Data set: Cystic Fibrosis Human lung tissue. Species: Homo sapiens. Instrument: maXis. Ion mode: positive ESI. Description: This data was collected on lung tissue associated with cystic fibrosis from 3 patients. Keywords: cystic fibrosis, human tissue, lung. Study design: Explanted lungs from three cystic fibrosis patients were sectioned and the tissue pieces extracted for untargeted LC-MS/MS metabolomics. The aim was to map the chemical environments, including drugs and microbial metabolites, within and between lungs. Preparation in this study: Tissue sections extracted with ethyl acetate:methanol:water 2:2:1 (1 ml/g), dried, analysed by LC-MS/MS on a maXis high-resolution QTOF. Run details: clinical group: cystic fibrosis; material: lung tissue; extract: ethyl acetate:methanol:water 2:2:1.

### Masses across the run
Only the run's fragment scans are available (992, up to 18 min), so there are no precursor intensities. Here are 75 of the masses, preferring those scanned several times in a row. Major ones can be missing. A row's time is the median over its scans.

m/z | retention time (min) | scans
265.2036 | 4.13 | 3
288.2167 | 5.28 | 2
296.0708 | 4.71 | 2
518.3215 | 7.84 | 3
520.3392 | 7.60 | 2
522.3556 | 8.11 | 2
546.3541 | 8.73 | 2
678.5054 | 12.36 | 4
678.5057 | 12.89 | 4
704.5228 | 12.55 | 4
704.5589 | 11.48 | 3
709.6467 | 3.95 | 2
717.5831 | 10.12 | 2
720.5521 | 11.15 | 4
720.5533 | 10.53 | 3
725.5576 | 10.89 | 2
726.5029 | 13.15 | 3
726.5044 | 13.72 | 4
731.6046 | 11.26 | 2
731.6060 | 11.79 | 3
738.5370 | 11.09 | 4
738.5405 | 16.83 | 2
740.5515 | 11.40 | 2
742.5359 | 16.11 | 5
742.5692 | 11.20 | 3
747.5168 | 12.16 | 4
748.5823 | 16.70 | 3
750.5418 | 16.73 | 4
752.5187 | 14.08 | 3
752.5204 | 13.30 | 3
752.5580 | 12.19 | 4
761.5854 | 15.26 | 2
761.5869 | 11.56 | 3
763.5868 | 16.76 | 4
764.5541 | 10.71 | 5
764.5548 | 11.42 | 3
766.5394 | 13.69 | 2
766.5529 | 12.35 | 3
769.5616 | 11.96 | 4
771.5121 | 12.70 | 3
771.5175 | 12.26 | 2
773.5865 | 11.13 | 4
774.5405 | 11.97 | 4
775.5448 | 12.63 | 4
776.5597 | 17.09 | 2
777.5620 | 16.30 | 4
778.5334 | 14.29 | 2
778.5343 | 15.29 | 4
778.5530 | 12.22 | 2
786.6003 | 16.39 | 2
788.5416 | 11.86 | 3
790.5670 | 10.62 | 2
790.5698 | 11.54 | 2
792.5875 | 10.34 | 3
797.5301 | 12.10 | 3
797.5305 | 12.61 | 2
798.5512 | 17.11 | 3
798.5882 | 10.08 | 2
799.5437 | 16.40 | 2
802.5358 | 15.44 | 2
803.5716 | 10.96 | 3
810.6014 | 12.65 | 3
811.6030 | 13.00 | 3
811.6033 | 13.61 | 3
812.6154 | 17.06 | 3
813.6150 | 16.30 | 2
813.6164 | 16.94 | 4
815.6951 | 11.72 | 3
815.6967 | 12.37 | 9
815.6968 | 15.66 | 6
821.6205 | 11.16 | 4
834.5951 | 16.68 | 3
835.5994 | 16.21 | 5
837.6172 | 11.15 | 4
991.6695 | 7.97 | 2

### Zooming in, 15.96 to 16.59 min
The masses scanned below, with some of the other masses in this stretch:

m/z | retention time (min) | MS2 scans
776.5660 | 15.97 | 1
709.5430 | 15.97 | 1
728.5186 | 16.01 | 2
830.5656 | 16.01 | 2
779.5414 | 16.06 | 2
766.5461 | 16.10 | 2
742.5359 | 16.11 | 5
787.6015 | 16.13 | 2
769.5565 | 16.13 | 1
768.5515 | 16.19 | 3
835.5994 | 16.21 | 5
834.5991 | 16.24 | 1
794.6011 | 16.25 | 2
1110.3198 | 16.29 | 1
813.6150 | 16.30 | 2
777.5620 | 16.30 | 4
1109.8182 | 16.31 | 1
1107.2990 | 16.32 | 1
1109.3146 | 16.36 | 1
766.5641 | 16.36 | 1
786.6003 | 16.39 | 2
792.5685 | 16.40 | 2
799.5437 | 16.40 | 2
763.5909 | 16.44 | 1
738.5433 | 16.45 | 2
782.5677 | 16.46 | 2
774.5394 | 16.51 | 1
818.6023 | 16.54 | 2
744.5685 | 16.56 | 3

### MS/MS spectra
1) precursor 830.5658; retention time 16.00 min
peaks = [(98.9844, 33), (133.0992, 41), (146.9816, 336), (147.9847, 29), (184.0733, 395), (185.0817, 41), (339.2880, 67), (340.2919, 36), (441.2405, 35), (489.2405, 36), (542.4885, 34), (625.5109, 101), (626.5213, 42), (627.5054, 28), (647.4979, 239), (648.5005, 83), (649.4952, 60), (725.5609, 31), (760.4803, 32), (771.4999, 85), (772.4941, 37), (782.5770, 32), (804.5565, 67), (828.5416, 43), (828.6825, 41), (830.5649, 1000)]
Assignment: Tentative composition C46H82NNaO8P+. Confidence 0.78.
Peak assignments:
830.5649 = C46H82NNaO8P+ (precursor)
725.5609 = C44H79NaO4P+
626.5213 = C35H74NNaO4P+
489.2405 = C25H39NaO6P+

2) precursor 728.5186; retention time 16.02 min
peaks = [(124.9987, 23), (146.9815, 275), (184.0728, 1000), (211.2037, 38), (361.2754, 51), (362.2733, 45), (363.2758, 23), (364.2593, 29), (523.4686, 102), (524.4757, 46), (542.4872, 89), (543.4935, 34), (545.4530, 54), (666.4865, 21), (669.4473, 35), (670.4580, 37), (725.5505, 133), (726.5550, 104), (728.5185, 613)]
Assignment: Likely formula C40H74NO8P ([M+H]+, ion C40H75NO8P+). This scan alone may not settle the call. Confidence 0.85.
Peak assignments:
728.5185 = C40H75NO8P+ (precursor)
545.4530 = C35H61O4+
523.4686 = C33H63O4+

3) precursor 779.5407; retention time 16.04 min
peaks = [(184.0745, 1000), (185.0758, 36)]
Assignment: Probably PC 36:6, C44H76NO8P, as [M+H]+. The selected precursor is its M+1 isotope peak. Confidence 0.80.

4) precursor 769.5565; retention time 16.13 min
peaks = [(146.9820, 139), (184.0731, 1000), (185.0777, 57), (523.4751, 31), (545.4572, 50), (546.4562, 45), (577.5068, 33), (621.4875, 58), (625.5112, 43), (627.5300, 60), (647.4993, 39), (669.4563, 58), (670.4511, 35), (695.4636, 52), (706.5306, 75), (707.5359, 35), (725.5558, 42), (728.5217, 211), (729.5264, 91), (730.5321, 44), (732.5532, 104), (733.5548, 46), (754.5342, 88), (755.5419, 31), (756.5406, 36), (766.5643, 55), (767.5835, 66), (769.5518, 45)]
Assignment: Tentative composition C43H79NO8P+.

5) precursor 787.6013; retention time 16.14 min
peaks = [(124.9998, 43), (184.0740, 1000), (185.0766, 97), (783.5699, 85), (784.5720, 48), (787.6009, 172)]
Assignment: Likely formula C43H80NO8P ([M+NH4]+, ion C43H84N2O8P+). This scan alone may not settle the call. Confidence 0.78.

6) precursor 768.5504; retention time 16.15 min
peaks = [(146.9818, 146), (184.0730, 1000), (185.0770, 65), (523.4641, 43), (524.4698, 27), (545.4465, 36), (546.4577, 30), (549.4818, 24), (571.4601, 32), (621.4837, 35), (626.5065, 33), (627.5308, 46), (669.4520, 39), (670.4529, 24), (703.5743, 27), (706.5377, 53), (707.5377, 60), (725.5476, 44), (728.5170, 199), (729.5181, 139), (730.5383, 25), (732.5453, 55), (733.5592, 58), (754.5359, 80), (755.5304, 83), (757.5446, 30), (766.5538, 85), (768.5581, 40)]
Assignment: Tentative composition C43H79NO8P+. Confidence 0.64.
Peak assignments:
754.5359 = C42H77NO8P+
728.5170 = C40H75NO8P+
725.5476 = C42H78O7P+
707.5377 = C42H76O6P+
627.5308 = C41H71O4+

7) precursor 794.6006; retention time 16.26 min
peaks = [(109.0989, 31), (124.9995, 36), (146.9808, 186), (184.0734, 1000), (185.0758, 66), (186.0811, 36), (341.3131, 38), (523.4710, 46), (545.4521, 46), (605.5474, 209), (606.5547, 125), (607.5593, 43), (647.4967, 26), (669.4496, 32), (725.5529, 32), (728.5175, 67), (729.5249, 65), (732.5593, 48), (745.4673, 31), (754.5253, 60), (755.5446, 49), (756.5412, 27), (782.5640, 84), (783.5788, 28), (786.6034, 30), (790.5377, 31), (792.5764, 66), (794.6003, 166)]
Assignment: Tentative composition C46H85NO7P+. This scan alone may not settle the call. Confidence 0.52.
Peak assignments:
794.6003 = C46H85NO7P+ (precursor)
606.5547 = C35H77NO4P+
605.5474 = C39H73O4+
545.4521 = C35H61O4+
523.4710 = C33H63O4+

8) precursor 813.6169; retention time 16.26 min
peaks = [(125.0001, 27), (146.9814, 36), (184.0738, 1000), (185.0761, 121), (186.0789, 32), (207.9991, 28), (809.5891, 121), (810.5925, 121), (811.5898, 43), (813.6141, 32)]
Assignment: Tentative composition C45H86N2O8P+. This scan alone may not settle the call. Confidence 0.67.

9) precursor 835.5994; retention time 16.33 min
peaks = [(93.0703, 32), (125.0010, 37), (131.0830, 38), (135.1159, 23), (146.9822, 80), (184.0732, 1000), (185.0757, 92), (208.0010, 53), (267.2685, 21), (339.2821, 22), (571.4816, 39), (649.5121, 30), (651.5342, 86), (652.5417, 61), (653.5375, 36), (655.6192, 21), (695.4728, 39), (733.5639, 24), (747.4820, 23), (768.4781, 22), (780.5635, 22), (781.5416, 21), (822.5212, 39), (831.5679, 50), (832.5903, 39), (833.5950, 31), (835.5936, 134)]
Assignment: A weak lead: PC 40:6, C48H84NO8P, [M+H]+. The selected precursor is its M+1 isotope peak. Confidence 0.69.

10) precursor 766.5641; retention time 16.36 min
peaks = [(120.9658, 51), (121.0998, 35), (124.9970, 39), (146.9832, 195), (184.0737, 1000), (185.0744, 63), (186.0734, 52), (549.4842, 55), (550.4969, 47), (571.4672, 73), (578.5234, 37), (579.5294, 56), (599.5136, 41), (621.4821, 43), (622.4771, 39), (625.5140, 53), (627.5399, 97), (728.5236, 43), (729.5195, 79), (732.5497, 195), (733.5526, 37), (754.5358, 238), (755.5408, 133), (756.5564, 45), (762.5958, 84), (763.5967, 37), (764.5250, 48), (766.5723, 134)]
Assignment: Likely formula C40H80NO10P ([M+H]+, ion C40H81NO10P+). Confidence 0.78. Likely class: Glycerophospholipids. This scan alone may not settle the call.
Peak assignments:
625.5140 = C34H74O7P+
621.4821 = C34H70O7P+
599.5136 = C36H72O4P+
549.4842 = C35H65O4+

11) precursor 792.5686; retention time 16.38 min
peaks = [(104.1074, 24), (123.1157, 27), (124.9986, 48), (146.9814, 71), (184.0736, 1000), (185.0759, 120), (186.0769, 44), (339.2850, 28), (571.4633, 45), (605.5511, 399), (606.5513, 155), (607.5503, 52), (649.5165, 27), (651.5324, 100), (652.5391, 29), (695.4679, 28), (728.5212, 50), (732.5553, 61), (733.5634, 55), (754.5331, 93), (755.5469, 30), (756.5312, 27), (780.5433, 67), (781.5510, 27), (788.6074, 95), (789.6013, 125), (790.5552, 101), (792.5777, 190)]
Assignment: Probably PC 34:1;O2, C42H82NO10P, as [M+H]+. This scan alone may not settle the call. Confidence 0.76.
Peak assignments:
792.5777 = C42H83NO10P+ (precursor)
732.5553 = C40H79NO8P+
728.5212 = C40H75NO8P+
651.5324 = C36H76O7P+
605.5511 = C39H73O4+

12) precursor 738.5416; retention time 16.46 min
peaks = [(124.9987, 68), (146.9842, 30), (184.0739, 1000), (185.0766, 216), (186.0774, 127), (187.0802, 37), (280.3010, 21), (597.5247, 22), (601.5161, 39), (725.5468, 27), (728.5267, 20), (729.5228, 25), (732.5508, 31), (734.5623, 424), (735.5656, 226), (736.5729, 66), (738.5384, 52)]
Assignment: Tentative composition C42H77NO7P+. Confidence 0.69. Likely class: Glycerophospholipids.

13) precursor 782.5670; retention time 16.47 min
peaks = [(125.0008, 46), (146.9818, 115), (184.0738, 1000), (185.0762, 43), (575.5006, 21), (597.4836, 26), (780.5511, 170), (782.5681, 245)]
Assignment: Tentative composition C44H81NO8P+. Confidence 0.70.

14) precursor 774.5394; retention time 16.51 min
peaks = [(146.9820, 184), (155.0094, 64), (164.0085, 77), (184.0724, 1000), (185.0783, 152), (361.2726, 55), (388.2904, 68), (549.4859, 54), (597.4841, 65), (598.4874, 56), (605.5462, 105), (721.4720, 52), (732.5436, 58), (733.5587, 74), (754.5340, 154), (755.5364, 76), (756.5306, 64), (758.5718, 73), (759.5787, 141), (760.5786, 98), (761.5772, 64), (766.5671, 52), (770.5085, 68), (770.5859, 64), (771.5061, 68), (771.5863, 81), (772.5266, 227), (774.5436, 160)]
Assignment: Tentative composition C45H77NO7P+. Confidence 0.74. Likely class: Glycerophospholipids. This scan alone may not settle the call.
Peak assignments:
774.5436 = C45H77NO7P+ (precursor)
756.5306 = C45H75NO6P+
605.5462 = C39H73O4+
549.4859 = C35H65O4+
361.2726 = C23H37O3+
155.0094 = C3H8O5P+

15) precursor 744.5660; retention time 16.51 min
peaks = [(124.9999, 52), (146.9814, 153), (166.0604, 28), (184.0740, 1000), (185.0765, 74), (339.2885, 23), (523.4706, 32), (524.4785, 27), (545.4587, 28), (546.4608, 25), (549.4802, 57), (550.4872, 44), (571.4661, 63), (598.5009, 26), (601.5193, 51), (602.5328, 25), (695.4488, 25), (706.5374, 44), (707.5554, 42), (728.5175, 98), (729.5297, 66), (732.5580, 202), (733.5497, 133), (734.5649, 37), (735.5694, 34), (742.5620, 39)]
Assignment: Tentative composition C40H79N3O7P+. Confidence 0.51.

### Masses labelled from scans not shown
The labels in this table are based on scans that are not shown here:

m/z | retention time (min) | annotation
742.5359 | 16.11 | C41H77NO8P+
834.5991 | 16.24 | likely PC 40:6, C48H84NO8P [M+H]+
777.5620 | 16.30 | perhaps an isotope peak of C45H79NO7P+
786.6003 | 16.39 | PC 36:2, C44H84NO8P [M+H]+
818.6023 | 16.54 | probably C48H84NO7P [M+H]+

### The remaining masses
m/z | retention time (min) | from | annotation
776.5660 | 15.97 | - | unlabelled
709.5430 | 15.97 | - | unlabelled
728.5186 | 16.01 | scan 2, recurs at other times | probably C40H74NO8P [M+H]+ (perhaps background, or a peak's tail)
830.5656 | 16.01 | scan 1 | tentatively C46H82NNaO8P+
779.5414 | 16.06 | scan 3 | perhaps an isotope peak of C44H77NO8P+
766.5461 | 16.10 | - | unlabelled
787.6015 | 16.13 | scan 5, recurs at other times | probably C43H80NO8P [M+NH4]+ (perhaps background, or a peak's tail)
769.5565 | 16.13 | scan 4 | perhaps an isotope peak of C43H79NO8P+
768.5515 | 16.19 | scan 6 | tentatively C43H79NO8P+
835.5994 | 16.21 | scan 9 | perhaps an isotope peak of C48H85NO8P+
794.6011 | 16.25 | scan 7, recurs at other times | tentatively C46H85NO7P+ (perhaps background, or a peak's tail)
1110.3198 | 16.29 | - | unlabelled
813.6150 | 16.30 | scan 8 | tentatively C45H86N2O8P+
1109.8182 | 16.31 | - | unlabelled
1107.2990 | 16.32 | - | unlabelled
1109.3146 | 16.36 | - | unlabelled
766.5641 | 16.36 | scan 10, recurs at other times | probably C40H80NO10P [M+H]+ (perhaps background, or a peak's tail)
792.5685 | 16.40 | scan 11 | likely PC 34:1;O2, C42H82NO10P [M+H]+
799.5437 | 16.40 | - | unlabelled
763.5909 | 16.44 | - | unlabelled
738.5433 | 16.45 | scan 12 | tentatively C42H77NO7P+
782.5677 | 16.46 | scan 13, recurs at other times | tentatively C44H81NO8P+ (perhaps background, or a peak's tail)
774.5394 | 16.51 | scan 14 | tentatively C45H77NO7P+
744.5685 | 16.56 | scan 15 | tentatively C40H79N3O7P+